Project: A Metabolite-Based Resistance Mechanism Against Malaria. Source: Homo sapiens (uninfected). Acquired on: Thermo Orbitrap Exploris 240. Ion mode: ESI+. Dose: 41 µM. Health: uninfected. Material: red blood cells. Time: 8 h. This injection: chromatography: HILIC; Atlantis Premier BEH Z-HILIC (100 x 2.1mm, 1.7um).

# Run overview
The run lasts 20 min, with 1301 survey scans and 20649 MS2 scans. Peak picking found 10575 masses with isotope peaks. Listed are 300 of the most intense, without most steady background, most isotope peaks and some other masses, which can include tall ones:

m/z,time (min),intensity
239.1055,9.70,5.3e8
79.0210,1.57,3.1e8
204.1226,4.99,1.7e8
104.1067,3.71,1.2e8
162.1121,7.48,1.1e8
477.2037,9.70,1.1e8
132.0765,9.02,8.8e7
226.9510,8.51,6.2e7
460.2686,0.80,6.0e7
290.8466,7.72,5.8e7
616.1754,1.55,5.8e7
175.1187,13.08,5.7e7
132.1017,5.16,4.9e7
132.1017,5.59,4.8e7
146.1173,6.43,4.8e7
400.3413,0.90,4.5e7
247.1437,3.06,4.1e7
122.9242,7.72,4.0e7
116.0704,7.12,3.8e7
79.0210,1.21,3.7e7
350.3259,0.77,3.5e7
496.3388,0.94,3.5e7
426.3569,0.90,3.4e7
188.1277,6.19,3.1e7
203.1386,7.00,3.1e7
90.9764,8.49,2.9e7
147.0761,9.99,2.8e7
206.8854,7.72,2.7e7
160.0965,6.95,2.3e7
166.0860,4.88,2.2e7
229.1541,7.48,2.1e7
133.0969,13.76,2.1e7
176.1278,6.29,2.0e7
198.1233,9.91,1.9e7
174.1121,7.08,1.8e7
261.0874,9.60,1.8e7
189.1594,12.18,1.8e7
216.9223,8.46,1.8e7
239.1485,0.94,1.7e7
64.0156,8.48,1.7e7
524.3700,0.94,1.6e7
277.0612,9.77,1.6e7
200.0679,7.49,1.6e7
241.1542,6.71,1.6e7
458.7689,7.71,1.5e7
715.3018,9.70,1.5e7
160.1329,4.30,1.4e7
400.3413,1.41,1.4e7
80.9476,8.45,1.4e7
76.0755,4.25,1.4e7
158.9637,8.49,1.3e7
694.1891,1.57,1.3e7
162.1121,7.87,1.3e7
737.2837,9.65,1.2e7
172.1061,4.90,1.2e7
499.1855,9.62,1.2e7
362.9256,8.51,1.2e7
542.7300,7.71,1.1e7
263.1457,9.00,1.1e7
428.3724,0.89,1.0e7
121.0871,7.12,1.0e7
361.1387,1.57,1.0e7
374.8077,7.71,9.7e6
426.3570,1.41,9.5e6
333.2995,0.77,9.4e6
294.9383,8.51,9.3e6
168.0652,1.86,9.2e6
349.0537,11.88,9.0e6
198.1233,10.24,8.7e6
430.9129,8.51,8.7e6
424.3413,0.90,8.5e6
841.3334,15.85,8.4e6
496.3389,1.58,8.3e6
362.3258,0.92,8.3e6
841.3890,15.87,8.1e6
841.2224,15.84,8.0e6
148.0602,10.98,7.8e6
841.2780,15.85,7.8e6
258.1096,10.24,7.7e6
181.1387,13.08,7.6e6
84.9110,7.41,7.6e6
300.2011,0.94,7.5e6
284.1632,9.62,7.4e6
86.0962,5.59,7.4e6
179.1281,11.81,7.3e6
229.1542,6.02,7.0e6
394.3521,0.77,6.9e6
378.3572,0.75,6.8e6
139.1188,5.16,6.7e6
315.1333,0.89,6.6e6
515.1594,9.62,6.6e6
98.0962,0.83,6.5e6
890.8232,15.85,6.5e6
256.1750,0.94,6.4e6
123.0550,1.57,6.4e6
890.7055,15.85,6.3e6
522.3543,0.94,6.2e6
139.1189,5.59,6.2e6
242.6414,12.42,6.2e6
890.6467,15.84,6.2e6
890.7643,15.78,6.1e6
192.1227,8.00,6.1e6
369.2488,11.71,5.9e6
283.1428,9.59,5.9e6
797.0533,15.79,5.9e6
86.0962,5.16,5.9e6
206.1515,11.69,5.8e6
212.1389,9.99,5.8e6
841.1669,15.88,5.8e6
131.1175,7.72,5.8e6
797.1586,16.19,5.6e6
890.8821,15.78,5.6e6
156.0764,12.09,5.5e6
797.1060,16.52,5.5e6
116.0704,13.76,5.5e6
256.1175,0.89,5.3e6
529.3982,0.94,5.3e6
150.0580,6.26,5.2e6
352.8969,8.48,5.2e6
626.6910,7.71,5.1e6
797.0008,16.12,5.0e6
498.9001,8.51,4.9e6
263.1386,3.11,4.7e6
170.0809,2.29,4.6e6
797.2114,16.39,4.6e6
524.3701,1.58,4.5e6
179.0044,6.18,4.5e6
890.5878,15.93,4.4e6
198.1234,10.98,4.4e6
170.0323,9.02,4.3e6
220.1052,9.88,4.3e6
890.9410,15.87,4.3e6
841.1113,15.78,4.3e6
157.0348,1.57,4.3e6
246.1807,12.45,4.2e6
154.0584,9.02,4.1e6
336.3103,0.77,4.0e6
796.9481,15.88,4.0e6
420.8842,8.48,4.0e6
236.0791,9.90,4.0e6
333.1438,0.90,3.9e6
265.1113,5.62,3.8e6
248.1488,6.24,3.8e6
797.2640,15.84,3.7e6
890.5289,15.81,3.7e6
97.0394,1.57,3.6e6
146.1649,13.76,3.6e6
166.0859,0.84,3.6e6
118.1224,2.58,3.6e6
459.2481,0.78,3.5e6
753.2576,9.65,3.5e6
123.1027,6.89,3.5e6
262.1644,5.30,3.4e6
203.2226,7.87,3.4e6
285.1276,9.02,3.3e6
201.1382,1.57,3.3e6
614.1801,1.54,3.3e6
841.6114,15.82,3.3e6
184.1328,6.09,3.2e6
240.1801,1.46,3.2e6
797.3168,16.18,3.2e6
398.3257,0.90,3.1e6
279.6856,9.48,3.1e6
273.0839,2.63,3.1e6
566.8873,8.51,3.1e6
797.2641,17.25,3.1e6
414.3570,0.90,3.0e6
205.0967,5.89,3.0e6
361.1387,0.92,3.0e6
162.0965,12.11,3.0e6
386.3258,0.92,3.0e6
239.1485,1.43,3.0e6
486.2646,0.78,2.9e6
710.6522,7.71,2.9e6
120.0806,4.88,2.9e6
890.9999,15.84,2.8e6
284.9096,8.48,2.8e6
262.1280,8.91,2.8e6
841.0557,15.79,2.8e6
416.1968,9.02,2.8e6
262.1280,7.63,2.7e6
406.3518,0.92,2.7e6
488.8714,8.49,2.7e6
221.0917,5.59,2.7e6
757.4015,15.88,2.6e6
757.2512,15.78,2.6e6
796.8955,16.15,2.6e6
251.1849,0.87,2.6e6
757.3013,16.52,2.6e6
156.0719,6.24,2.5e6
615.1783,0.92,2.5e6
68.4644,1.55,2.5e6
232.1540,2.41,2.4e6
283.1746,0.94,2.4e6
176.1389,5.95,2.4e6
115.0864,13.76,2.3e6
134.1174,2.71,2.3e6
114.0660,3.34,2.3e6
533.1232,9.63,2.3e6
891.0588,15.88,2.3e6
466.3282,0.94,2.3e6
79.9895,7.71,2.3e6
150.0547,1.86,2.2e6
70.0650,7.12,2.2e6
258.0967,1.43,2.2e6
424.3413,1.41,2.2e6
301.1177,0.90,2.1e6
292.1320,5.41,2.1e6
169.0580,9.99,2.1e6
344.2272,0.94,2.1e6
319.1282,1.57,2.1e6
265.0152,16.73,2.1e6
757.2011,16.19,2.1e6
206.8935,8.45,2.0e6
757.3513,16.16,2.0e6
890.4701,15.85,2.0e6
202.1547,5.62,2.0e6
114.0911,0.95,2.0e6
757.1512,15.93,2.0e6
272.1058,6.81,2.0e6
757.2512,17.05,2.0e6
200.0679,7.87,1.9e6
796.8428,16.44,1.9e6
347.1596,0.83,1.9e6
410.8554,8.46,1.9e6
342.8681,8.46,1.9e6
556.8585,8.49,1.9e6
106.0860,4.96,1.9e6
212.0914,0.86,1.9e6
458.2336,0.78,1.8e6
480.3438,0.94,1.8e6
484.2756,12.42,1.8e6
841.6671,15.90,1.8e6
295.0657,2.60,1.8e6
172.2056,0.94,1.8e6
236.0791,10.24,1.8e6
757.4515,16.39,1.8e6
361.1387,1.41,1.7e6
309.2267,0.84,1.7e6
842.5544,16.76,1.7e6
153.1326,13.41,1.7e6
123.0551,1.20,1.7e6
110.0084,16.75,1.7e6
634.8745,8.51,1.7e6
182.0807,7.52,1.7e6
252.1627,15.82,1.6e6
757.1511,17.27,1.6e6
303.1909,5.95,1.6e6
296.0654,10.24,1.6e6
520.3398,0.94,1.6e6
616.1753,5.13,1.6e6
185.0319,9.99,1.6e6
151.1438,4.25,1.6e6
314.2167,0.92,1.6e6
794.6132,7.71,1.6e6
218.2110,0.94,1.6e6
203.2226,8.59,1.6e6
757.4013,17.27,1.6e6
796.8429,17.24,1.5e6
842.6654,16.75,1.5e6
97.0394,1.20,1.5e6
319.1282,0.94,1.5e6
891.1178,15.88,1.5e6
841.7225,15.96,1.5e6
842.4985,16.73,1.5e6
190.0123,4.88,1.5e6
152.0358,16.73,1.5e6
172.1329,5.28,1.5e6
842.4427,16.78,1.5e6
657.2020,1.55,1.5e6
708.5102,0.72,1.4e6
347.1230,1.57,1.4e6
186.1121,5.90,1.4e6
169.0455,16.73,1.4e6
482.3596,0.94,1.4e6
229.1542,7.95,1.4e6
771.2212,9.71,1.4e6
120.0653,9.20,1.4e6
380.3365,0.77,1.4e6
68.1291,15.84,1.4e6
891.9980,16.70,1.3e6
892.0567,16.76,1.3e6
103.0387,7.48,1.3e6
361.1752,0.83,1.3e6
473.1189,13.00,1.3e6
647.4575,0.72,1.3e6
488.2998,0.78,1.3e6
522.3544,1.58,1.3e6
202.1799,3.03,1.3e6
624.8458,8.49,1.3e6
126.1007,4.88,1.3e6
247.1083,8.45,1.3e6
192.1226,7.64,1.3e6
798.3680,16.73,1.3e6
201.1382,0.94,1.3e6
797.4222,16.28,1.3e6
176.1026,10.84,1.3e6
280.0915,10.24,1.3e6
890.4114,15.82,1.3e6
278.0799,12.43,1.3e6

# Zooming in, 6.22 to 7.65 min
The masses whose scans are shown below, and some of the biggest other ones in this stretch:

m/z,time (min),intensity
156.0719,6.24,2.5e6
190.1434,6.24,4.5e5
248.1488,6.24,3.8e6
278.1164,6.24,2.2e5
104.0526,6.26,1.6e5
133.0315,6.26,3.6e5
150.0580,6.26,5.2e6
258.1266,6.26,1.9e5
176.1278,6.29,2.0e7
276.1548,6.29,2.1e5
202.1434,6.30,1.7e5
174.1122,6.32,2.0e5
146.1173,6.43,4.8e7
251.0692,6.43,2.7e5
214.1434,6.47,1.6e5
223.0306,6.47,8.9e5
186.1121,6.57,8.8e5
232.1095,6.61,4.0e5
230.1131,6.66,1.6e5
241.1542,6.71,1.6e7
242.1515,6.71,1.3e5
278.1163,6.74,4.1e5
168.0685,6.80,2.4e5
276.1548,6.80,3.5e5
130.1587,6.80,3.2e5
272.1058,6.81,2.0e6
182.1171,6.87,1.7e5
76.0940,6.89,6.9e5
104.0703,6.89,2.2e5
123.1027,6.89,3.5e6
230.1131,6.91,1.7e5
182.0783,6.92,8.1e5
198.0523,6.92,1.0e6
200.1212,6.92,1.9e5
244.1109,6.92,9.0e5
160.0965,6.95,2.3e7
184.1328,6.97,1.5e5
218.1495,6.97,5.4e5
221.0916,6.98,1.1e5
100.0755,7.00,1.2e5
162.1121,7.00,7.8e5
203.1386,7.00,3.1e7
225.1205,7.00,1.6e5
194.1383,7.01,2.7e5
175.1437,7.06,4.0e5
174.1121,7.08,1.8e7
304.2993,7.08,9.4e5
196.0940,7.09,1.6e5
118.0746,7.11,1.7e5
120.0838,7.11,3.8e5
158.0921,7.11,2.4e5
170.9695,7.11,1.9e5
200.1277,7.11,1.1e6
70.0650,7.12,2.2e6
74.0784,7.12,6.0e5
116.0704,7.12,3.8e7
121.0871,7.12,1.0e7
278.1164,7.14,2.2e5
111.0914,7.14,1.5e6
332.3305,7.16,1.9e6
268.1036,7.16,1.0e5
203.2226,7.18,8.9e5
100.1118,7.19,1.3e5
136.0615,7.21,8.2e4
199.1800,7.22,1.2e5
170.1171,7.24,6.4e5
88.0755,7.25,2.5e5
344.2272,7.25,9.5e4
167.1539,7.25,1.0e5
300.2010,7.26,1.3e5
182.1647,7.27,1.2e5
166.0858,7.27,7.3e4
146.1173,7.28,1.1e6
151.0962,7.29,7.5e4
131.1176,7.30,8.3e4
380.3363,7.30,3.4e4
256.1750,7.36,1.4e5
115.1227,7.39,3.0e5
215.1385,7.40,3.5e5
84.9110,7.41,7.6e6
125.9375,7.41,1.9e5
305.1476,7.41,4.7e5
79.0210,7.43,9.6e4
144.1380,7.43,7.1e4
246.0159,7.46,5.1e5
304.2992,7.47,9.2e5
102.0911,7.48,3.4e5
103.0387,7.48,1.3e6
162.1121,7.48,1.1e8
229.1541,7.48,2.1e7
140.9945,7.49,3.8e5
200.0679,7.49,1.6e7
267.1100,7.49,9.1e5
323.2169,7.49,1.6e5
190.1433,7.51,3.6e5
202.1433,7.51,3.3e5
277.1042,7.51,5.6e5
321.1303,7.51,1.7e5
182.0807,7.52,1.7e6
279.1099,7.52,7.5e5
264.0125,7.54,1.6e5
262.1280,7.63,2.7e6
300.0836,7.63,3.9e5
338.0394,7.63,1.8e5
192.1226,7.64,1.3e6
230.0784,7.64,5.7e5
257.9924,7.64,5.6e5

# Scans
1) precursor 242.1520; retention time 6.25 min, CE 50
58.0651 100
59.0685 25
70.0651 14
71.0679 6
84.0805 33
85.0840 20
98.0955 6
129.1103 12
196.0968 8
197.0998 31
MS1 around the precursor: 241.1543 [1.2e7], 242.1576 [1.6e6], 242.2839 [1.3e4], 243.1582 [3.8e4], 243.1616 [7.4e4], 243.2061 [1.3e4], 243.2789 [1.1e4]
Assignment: Fragments with one fitting formula: 84.0805 C5H10N+, 70.0651 C4H8N+, 58.0651 C3H8N+. The spectrum may be mixed.

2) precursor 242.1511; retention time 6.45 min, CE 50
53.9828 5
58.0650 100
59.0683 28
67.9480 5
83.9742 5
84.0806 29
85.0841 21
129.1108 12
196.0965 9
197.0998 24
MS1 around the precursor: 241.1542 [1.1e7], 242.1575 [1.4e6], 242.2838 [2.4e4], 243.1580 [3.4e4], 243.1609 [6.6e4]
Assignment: Fragments with one fitting formula: 84.0806 C5H10N+, 58.0650 C3H8N+. The spectrum may be mixed.

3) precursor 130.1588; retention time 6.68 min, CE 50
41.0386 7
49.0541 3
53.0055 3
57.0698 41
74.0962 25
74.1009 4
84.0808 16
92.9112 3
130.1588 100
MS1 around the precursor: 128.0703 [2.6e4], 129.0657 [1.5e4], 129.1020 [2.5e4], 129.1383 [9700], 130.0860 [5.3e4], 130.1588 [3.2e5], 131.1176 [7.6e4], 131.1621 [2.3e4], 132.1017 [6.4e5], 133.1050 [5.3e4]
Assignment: Ion formula C8H20N+; adduct and structure open. Class: Organonitrogen compounds.
Annotated peaks:
41.0386 C3H5+
57.0698 C4H9+ loss of C4H11N
74.0962 C4H12N+ loss of C4H8
130.1588 precursor

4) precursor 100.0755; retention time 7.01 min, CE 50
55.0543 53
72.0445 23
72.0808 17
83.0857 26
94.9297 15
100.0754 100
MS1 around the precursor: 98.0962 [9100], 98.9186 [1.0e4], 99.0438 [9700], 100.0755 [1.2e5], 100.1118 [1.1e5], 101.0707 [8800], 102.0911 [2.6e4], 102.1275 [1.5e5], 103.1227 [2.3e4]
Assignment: Ion formula C5H10NO+; adduct and structure open. May be an in-source fragment.
Annotated peaks:
55.0543 C4H7+ loss of CH3NO
72.0445 C3H6NO+ loss of C2H4
72.0808 C4H10N+ loss of CO
100.0754 precursor

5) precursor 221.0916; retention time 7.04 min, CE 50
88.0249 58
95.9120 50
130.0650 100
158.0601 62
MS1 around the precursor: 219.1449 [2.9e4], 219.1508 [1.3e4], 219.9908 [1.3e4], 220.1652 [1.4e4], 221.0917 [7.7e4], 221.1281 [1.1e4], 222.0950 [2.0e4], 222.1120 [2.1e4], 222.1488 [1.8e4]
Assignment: Ion formula C11H13N2O3+; adduct and structure open.
Annotated peaks:
130.0650 C9H8N+ loss of C2H5NO3
158.0601 C10H8NO+ loss of CH5NO2

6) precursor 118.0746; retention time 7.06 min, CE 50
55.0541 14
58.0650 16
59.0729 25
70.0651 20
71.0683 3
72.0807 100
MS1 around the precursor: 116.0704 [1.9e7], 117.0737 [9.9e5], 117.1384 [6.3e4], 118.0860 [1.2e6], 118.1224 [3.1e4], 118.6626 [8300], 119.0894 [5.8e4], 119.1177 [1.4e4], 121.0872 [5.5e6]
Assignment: Fragments with one fitting formula: 72.0807 C4H10N+, 70.0651 C4H8N+, 58.0650 C3H8N+, 55.0541 C4H7+. The spectrum may be mixed.

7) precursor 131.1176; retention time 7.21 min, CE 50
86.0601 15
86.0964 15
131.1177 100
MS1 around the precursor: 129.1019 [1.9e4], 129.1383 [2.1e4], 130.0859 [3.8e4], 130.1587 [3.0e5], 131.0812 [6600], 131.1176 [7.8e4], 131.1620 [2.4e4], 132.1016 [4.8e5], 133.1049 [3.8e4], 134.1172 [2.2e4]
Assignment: C6H15N2O+; most likely C6H14N2O as [M+H]+. No structure assigned. Class: Carboxylic acids and derivatives.
Annotated peaks:
86.0601 C4H8NO+ loss of C2H7N
86.0964 C5H12N+ loss of CH3NO
131.1177 precursor

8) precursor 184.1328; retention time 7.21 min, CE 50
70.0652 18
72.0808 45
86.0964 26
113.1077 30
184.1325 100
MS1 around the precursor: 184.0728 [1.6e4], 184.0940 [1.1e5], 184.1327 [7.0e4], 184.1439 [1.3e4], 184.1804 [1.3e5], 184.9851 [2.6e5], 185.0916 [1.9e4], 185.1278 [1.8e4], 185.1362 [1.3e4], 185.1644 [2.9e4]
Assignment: Ion formula C10H18NO2+; adduct and structure open.
Annotated peaks:
70.0652 C4H8N+
72.0808 C4H10N+
86.0964 C5H12N+ loss of C5H6O2
184.1325 precursor

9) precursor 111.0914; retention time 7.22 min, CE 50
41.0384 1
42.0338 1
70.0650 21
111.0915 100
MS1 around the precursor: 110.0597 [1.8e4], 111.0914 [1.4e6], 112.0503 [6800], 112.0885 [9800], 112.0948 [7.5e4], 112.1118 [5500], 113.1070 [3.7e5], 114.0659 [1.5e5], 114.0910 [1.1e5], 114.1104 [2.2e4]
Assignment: Ion formula C6H11N2+; adduct and structure open.
Annotated peaks:
42.0338 C2H4N+ loss of C4H7N
70.0650 C4H8N+ loss of C2H3N
111.0915 precursor

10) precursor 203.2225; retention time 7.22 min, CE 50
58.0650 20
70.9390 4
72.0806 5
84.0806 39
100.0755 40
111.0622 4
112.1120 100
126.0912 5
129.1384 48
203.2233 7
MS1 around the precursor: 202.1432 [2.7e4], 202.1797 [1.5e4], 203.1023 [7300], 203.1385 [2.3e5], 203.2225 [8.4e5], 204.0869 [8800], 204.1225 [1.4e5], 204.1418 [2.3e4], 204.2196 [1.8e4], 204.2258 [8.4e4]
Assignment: [M+H]+, C10H26N4, NCCCNCCCCNCCCN, Spermine [level 2]. Belongs to Organic nitrogen compounds / Organonitrogen compounds.
Annotated peaks:
58.0650 C3H8N+
72.0806 C4H10N+
84.0806 C5H10N+
129.1384 C7H17N2+ from *CCCCNCCCN
203.2233 precursor

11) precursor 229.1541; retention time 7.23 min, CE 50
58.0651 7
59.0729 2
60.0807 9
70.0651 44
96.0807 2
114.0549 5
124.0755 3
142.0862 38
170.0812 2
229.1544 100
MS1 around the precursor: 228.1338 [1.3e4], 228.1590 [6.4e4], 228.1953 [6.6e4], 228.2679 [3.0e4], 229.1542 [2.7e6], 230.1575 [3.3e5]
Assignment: Ion formula C11H21N2O3+; adduct and structure open. Class: Carboxylic acids and derivatives.
Annotated peaks:
58.0651 C3H8N+
60.0807 C3H10N+
70.0651 C4H8N+
96.0807 C6H10N+
114.0549 C5H8NO2+
124.0755 C7H10NO+
142.0862 C7H12NO2+ loss of C4H9NO
170.0812 C8H12NO3+ loss of C3H9N
229.1544 precursor

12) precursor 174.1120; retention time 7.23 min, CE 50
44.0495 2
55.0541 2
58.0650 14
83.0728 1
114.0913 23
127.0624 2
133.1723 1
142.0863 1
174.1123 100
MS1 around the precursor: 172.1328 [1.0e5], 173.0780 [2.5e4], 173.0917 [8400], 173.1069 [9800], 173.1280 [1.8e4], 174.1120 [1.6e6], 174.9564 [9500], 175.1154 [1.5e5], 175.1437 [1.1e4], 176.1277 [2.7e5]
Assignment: Ion formula C8H16NO3+; adduct and structure open.
Chance of each structure for C8H16NO3 [M]+:
COC(=O)C1CC(O)C[N+]1(C)C (in silico) 0.12
COC(=O)C1C(O)CC[N+]1(C)C (in silico) 0.07
none of these 0.81
Annotated peaks:
44.0495 C2H6N+
55.0541 C4H7+
58.0650 C3H8N+
114.0913 C6H12NO+ loss of C2H4O2
142.0863 C7H12NO2+ loss of CH4O
174.1123 precursor

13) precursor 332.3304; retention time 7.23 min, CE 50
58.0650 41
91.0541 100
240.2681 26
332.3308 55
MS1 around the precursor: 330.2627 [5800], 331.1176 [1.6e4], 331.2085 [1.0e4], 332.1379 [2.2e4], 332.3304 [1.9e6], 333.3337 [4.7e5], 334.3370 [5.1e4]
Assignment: Benzyl-dimethyl-tetradecylammonium, CCCCCCCCCCCCCC[N+](C)(C)Cc1ccccc1 or a close isomer (C23H42N, [M]+). Class: Benzene and substituted derivatives.
Annotated peaks:
58.0650 C3H8N+
91.0541 C7H7+
240.2681 C16H34N+ loss of C7H8
332.3308 precursor

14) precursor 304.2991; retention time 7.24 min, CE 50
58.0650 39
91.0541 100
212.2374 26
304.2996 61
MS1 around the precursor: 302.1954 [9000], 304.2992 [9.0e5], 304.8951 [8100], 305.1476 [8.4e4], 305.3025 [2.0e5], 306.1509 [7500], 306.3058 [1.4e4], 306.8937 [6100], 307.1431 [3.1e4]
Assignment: Benzododecinium, CCCCCCCCCCCC[N+](C)(C)Cc1ccccc1 or a close isomer (C21H38N, [M]+). Class: Benzene and substituted derivatives.
Annotated peaks:
58.0650 C3H8N+
91.0541 C7H7+
212.2374 C14H30N+ loss of C7H8
304.2996 precursor

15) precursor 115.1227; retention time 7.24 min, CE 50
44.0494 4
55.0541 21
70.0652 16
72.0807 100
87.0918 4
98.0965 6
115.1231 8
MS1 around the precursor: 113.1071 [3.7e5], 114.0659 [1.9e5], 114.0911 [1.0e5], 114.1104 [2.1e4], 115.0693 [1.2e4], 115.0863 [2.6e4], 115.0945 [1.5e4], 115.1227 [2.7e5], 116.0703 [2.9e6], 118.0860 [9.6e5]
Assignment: C6H15N2+; most likely C6H14N2 as [M+H]+. No structure assigned.
Chance of each structure for C6H14N2 [M+H]+:
2,4,5-trimethylimidazolidine, CC1NC(C)C(C)N1 0.05
2-methyl-1,3-diazepane, CC1NCCCCN1 0.04
N'-ethenylbutane-1,4-diamine, C=CNCCCCN 0.04
2-(aziridin-1-yl)-2-methylpropan-1-amine, CC(C)(CN)N1CC1 0.03
none of these 0.84
Annotated peaks:
44.0494 C2H6N+ loss of C4H9N
55.0541 C4H7+ loss of C2H8N2
70.0652 C4H8N+ loss of C2H7N
72.0807 C4H10N+ loss of C2H5N
98.0965 C6H12N+ loss of NH3
115.1231 precursor

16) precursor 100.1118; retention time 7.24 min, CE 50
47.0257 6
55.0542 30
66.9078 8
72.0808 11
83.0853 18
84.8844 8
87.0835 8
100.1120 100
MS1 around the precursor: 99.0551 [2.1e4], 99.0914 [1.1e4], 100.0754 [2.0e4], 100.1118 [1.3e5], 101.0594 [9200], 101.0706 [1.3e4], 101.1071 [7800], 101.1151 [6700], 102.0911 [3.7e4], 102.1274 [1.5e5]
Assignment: C6H14N+; most likely C6H13N as [M+H]+. No structure assigned.
Chance of each structure for C6H13N [M+H]+:
Cyclohexylamine, NC1CCCCC1 0.07
CC1CCCCN1 0.07
Hexamethyleneimine, C1CCCNCC1 0.03
none of these 0.83
Annotated peaks:
55.0542 C4H7+ loss of C2H7N
72.0808 C4H10N+ loss of C2H4
83.0853 C6H11+ loss of NH3
100.1120 precursor

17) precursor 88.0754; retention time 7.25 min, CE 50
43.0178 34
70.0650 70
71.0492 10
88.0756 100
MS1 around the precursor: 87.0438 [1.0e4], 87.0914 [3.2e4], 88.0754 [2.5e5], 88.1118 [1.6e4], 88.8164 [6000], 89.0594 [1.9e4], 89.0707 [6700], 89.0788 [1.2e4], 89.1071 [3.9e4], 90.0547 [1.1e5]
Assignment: C4H10NO+; most likely C4H9NO as [M+H]+. No structure assigned.
Chance of each structure for C4H9NO [M+H]+:
3-aminobutan-2-one, CC(=O)C(C)N 0.12
4-iminobutan-2-ol, CC(O)CC=N 0.03
none of these 0.85
Annotated peaks:
43.0178 C2H3O+ loss of C2H7N
70.0650 C4H8N+ loss of H2O
71.0492 C4H7O+ loss of NH3
88.0756 precursor

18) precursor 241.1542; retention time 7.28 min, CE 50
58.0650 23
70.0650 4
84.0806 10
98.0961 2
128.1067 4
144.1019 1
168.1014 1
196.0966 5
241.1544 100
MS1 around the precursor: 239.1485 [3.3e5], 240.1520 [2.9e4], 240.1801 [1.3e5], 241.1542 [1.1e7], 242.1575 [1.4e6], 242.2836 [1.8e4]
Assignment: Ion formula C12H21N2O3+; adduct and structure open. Class: Carboxylic acids and derivatives.
Annotated peaks:
58.0650 C3H8N+
70.0650 C4H8N+
84.0806 C5H10N+
98.0961 C6H12N+
128.1067 C7H14NO+
144.1019 C7H14NO2+ loss of C5H7NO
196.0966 C10H14NO3+ loss of C2H7N
241.1544 precursor

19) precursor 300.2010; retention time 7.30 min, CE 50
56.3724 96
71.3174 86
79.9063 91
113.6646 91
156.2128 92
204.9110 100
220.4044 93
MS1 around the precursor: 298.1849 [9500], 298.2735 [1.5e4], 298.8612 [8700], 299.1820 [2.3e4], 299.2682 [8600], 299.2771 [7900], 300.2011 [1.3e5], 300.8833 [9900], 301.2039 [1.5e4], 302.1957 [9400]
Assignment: Ion formula probably C12H30NO7+. Another ion of the same compound would help confirm this. Much of the strong signal is not assigned to this ion.

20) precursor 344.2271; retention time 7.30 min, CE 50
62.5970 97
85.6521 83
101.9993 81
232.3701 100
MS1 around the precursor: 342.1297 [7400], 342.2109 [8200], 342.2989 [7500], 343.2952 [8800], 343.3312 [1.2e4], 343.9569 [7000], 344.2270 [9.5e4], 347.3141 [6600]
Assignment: Ion formula probably C14H34NO8+. This scan alone may not settle the call. Much of the strong signal is not assigned to this ion.

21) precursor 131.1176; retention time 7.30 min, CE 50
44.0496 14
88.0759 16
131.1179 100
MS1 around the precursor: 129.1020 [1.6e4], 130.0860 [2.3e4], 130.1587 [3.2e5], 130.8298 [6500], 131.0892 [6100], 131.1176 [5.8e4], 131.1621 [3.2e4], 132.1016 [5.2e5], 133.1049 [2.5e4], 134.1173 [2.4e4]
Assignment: C6H15N2O+; most likely C6H14N2O as [M+H]+. No structure assigned. This scan alone may not settle the call.
Annotated peaks:
44.0496 C2H6N+ loss of C4H9NO
88.0759 C4H10NO+ loss of C2H5N
131.1179 precursor

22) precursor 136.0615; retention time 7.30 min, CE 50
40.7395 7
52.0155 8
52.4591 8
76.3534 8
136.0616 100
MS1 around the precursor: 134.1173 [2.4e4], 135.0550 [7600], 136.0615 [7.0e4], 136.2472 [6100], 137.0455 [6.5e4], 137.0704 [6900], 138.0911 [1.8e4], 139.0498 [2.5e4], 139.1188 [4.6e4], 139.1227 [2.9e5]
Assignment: Ion formula C5H6N5+; adduct and structure open. This scan alone may not settle the call.

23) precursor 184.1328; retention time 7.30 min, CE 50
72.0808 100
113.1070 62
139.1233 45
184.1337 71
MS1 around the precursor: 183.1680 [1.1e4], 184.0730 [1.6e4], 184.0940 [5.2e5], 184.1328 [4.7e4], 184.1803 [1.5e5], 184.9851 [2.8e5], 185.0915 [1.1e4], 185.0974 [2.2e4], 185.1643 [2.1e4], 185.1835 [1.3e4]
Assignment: C10H18NO2+; most likely C10H17NO2 as [M+H]+. No structure assigned. The spectrum may be mixed.

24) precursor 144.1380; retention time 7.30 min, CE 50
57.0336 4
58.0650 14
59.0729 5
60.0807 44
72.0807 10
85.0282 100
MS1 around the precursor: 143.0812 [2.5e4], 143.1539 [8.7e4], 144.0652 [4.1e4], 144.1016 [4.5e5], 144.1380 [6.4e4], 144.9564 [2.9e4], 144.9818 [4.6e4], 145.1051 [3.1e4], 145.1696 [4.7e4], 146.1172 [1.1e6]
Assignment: Ion formula C8H18NO+; adduct and structure open. The spectrum may be mixed.

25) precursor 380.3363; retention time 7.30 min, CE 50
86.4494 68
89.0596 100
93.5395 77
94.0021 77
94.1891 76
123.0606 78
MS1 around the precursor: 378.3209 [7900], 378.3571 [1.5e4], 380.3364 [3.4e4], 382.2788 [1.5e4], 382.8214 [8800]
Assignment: [M+NH4]+ of C20H42O5; a weak lead is 3,6,9,12-Tetraoxatetracosan-1-ol, CCCCCCCCCCCCOCCOCCOCCOCCO or something close to it. Much of the strong signal is not assigned to this ion.

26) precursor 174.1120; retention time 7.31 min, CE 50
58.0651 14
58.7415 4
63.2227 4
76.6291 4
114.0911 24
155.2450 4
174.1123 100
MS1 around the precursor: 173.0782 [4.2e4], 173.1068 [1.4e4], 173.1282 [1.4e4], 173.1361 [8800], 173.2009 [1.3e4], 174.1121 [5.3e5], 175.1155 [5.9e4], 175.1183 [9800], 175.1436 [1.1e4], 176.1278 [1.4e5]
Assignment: Ion formula C8H16NO3+; adduct and structure open.
Chance of each structure for C8H16NO3 [M]+:
(4,4-dimethylmorpholin-4-ium-2-yl) acetate, CC(=O)OC1C[N+](C)(C)CCO1 0.15
COC(=O)C1CC(O)C[N+]1(C)C (in silico) 0.03
none of these 0.82
Annotated peaks:
58.0651 C3H8N+
114.0911 C6H12NO+ loss of C2H4O2
174.1123 precursor

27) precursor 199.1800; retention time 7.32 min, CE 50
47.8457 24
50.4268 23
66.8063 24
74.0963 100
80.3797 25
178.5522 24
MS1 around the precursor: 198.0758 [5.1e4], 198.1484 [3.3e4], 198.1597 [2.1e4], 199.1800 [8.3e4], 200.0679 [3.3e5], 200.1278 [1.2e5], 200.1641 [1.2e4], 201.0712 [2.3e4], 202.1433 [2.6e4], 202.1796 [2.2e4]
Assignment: Ion formula C11H23N2O+; adduct and structure open. This scan alone may not settle the call.

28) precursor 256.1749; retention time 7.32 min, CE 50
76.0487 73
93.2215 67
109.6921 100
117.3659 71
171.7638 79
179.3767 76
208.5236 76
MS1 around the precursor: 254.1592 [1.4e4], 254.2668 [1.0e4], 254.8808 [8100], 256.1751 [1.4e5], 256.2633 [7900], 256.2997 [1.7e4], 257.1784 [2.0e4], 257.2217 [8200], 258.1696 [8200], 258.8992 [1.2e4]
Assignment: Ion formula probably C10H26NO6+. Another ion of the same compound would help confirm this. Much of the strong signal is not assigned to this ion.

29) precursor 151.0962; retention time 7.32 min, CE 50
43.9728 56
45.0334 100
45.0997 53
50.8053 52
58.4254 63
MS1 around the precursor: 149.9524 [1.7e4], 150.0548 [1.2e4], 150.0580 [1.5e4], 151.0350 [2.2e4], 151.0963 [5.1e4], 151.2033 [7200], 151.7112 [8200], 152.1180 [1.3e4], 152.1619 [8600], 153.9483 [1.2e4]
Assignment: Ion formula C6H15O4+; adduct and structure open. This scan alone may not settle the call. Much of the strong signal is not assigned to this ion.

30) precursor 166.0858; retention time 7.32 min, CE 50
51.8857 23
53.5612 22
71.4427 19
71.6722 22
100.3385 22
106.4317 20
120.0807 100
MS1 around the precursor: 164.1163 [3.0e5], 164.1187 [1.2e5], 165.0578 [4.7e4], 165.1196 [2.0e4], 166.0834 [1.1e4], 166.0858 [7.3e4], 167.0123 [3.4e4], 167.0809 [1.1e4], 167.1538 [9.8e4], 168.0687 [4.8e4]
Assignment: Ion formula C9H12NO2+; adduct and structure open. This scan alone may not settle the call. Much of the strong signal is not assigned to this ion.

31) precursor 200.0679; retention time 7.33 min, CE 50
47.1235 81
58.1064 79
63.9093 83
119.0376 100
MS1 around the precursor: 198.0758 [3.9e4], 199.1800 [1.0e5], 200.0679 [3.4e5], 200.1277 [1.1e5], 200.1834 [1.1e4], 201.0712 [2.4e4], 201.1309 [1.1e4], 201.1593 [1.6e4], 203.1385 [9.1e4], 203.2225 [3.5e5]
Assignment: Ion formula C7H15KNO3+; adduct and structure open. Another ion of the same compound would help confirm this.

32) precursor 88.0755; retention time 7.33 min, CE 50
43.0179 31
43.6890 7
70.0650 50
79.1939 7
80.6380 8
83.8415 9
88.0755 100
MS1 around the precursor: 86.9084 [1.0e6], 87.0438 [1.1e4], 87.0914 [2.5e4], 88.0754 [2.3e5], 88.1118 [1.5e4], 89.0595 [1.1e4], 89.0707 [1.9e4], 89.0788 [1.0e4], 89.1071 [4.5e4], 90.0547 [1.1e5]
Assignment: C4H10NO+; most likely C4H9NO as [M+H]+. No structure assigned.
Chance of each structure for C4H9NO [M+H]+:
Dimethylacetamide, CC(=O)N(C)C 0.12
3-aminobutan-2-one, CC(=O)C(C)N 0.07
pyrrolidin-3-ol, OC1CCNC1 0.04
2-(1-Aziridinyl)ethanol, OCCN1CC1 0.03
none of these 0.74
Annotated peaks:
43.0179 C2H3O+ loss of C2H7N
70.0650 C4H8N+ loss of H2O
88.0755 precursor

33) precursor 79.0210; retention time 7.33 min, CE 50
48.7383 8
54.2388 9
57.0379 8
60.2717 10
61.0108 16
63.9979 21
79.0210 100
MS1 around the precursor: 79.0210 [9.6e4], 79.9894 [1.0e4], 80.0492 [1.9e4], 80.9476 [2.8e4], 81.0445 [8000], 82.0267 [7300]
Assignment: [M+H]+ of C2H6OS; a weak lead is Dimethyl sulfoxide, C[S+](C)[O-] or something close to it.
Chance of each structure for C2H6OS [M+H]+:
Dimethyl sulfoxide, C[S+](C)[O-] 0.43
1-sulfanylethanol, CC(O)S 0.09
2-Mercaptoethanol, OCCS 0.07
none of these 0.41
Annotated peaks:
61.0108 C2H5S+ loss of H2O
79.0210 precursor

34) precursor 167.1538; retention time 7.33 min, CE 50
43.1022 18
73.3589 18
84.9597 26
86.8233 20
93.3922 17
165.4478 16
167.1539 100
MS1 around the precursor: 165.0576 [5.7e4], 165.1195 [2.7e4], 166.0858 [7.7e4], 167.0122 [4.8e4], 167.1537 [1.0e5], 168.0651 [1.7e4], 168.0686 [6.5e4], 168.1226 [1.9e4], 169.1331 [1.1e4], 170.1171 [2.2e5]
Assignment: Ion formula probably C10H19N2+. Another ion of the same compound would help confirm this. Much of the strong signal is not assigned to this ion.

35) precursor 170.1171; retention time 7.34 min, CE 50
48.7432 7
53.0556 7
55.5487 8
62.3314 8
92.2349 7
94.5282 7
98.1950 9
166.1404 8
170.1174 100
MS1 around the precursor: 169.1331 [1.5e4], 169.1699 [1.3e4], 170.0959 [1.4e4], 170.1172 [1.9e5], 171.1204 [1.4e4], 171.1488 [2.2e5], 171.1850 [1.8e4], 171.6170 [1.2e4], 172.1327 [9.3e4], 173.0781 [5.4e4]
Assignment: Ion formula probably C9H16NO2+. This scan alone may not settle the call.

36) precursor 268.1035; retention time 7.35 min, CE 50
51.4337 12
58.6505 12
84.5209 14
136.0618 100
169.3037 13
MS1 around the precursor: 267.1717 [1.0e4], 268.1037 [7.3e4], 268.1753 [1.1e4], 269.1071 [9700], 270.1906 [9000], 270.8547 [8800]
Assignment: Ion formula C10H14N5O4+; adduct and structure open. This scan alone may not settle the call.
Chance of each structure for C10H13N5O4 [M+H]+:
2-(hydroxymethyl)-5-(2-imino-1H-purin-9-yl)oxolane-3,4-diol, N=c1nc2c(c[nH]1)ncn2C1OC(CO)C(O)C1O 0.14
2-(6-aminopurin-9-yl)oxane-3,4,5-triol, Nc1ncnc2c1ncn2C1OCC(O)C(O)C1O 0.04
Adenosine, Nc1ncnc2c1ncn2C1OC(CO)C(O)C1O 0.04
none of these 0.78
Annotated peaks:
136.0618 C5H6N5+

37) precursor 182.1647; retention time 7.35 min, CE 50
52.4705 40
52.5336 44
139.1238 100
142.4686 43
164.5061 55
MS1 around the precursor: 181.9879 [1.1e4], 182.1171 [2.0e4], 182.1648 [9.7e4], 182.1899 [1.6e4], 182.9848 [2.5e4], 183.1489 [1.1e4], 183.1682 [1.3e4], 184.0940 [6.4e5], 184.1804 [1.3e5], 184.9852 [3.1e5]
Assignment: Ion formula C10H20N3+; adduct and structure open. This scan alone may not settle the call. Much of the strong signal is not assigned to this ion.

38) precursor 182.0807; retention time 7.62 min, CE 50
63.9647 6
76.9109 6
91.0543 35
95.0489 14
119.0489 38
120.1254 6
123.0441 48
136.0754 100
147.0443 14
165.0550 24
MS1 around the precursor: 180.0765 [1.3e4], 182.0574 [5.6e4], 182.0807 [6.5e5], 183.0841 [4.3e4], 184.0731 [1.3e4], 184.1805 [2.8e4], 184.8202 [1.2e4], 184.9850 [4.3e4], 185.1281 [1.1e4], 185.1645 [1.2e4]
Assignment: Putatively Tyrosine (C9H11NO3, [M+H]+): NC(Cc1ccc(O)cc1)C(=O)O. Compound class: Organic acids and derivatives / Carboxylic acids and derivatives.
Annotated peaks:
91.0543 C7H7+ loss of C2H5NO3
95.0489 C6H7O+ loss of C3H5NO2
119.0489 C8H7O+ loss of CH5NO2
123.0441 C7H7O2+ loss of C2H5NO
136.0754 C8H10NO+ loss of CH2O2
147.0443 C9H7O2+ loss of H2O + NH3
165.0550 C9H9O3+ loss of NH3

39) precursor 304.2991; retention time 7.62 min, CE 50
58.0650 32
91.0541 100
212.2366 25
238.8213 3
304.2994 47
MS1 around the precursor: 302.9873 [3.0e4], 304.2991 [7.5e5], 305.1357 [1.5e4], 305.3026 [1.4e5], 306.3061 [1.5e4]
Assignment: Ion formula C21H38N+; adduct and structure open. Class: Benzene and substituted derivatives.
Annotated peaks:
58.0650 C3H8N+
91.0541 C7H7+
212.2366 C14H30N+ loss of C7H8
304.2994 precursor

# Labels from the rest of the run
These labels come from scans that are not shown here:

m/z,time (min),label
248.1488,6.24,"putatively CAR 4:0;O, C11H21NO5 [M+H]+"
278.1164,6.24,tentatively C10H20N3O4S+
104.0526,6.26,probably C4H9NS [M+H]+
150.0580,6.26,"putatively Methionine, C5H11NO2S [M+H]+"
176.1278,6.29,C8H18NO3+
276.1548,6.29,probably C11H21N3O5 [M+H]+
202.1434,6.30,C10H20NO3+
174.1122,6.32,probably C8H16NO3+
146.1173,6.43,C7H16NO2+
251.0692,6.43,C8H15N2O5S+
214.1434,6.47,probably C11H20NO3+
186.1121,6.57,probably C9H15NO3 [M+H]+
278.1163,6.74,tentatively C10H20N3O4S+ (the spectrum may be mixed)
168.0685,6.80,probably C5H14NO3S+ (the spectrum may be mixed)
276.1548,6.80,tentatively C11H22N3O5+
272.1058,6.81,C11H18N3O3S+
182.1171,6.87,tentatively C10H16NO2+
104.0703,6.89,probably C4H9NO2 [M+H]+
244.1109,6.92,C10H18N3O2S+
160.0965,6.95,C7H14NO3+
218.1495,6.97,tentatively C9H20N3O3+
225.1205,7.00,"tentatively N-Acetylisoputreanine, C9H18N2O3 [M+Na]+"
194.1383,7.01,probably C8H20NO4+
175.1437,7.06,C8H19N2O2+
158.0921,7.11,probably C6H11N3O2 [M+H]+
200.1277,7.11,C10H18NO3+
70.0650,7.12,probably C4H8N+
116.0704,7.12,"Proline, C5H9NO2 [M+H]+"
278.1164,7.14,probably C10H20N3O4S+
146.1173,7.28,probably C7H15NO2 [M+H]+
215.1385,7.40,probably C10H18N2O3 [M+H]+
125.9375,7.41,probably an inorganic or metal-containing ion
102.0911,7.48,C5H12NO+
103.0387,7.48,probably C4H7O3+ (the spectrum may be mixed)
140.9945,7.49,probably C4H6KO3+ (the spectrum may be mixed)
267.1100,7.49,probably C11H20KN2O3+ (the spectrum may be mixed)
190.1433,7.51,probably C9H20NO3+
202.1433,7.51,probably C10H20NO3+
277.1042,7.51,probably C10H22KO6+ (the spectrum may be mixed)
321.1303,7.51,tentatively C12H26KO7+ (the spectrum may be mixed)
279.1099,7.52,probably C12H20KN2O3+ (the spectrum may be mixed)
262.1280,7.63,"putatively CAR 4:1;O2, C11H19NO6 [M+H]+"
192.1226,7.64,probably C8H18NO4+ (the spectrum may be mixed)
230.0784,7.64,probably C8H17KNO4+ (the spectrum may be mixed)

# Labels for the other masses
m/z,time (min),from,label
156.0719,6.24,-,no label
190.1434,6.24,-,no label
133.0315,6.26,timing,probably [M+H-NH3]+ of the molecule that gives 150.0580 (putatively Methionine)
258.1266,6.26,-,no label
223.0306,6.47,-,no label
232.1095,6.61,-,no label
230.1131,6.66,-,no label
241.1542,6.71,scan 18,C12H21N2O3+
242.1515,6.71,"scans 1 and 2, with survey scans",probably an isotope peak of 241.1542
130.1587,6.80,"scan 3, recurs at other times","C8H20N+ (perhaps background, or a peak's tail)"
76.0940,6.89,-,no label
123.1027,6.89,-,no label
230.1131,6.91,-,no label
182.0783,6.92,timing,probably [M+Na]+ of the molecule that gives 160.0965 (C7H13NO3)
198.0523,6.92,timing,probably [M+K]+ of the molecule that gives 160.0965 (C7H13NO3)
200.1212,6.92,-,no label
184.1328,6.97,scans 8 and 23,probably C10H17NO2 [M+H]+ (the spectrum may be mixed)
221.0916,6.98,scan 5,C11H13N2O3+
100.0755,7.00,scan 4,C5H10NO+
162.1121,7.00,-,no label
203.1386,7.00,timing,probably [M+H]+ of the molecule that gives 225.1205 (tentatively N-Acetylisoputreanine)
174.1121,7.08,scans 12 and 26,C8H16NO3+
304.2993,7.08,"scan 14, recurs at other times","Benzododecinium or an isomer, C21H38N [M]+, usually a lab contaminant (perhaps background, or a peak's tail)"
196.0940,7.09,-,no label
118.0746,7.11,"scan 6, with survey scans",probably an isotope peak of 116.0704
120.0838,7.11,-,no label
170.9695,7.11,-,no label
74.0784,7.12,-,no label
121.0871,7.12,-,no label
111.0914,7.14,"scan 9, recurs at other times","C6H11N2+ (perhaps background, or a peak's tail)"
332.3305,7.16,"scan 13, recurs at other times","Benzyl-dimethyl-tetradecylammonium or an isomer, C23H42N [M]+, usually a lab contaminant (perhaps background, or a peak's tail)"
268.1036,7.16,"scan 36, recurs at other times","probably C10H14N5O4+ (perhaps background, or a peak's tail)"
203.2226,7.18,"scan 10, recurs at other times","putatively Spermine, C10H26N4 [M+H]+ (perhaps background, or a peak's tail)"
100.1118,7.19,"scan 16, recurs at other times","probably C6H13N [M+H]+ (perhaps background, or a peak's tail)"
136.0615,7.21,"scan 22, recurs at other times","probably C5H6N5+ (perhaps background, or a peak's tail)"
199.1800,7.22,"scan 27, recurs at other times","probably C11H23N2O+ (perhaps background, or a peak's tail)"
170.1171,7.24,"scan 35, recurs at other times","tentatively C9H16NO2+ (perhaps background, or a peak's tail)"
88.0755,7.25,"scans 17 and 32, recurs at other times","probably C4H9NO [M+H]+ (perhaps background, or a peak's tail)"
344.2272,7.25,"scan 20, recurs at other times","tentatively C14H34NO8+ (the spectrum may be mixed) (perhaps background, or a peak's tail)"
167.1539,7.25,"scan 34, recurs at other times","tentatively C10H19N2+ (the spectrum may be mixed) (perhaps background, or a peak's tail)"
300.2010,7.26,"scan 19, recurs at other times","tentatively C12H30NO7+ (the spectrum may be mixed) (perhaps background, or a peak's tail)"
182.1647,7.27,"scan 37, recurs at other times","probably C10H20N3+ (the spectrum may be mixed) (perhaps background, or a peak's tail)"
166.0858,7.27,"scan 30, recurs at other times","probably C9H12NO2+ (the spectrum may be mixed) (perhaps background, or a peak's tail)"
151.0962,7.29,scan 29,probably C6H15O4+ (the spectrum may be mixed)
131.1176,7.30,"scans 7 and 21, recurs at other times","probably C6H14N2O [M+H]+ (perhaps background, or a peak's tail)"
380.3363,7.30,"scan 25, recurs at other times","tentatively 3,6,9,12-Tetraoxatetracosan-1-ol or an isomer, C20H42O5 [M+NH4]+ (the spectrum may be mixed), usually a lab contaminant (perhaps background, or a peak's tail)"
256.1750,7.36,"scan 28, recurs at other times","tentatively C10H26NO6+ (the spectrum may be mixed) (perhaps background, or a peak's tail)"
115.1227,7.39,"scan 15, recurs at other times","probably C6H14N2 [M+H]+ (perhaps background, or a peak's tail)"
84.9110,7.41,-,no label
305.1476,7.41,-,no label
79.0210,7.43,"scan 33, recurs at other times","tentatively Dimethyl sulfoxide or an isomer, C2H6OS [M+H]+, usually a lab contaminant (perhaps background, or a peak's tail)"
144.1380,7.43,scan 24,probably C8H18NO+ (the spectrum may be mixed)
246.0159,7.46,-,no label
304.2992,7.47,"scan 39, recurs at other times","C21H38N+ (perhaps background, or a peak's tail)"
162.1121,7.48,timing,probably [M+H]+ of the molecule that gives 200.0679 (C7H15NO3)
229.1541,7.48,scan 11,C11H21N2O3+
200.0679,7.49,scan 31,"probably C7H15KNO3+, which with 162.1121 and 323.2169 fits [M+K]+ of C7H15NO3"
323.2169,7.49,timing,probably [2M+H]+ of the molecule that gives 200.0679 (C7H15NO3)
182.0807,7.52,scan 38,"putatively Tyrosine, C9H11NO3 [M+H]+"
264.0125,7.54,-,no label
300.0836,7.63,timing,probably [M+K]+ of the molecule that gives 262.1280 (putatively CAR 4:1;O2)
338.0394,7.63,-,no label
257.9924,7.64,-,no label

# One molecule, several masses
- At 6.26 min, 2 masses probably come from one molecule, putatively Methionine (C5H11NO2S): 150.0580 [M+H]+ and 133.0315 [M+H-NH3]+.
- At 6.95 min, 3 masses probably come from one molecule, C7H13NO3: 160.0965 [M+H]+, 182.0783 [M+Na]+ and 198.0523 [M+K]+.
- At 7.00 min, 2 masses probably come from one molecule, tentatively N-Acetylisoputreanine (C9H18N2O3): 225.1205 [M+Na]+ and 203.1386 [M+H]+.
- At 7.49 min, 3 masses probably come from one molecule, C7H15NO3: 200.0679 [M+K]+, 162.1121 [M+H]+ and 323.2169 [2M+H]+.
- At 7.63 min, 2 masses probably come from one molecule, putatively CAR 4:1;O2 (C11H19NO6): 262.1280 [M+H]+ and 300.0836 [M+K]+.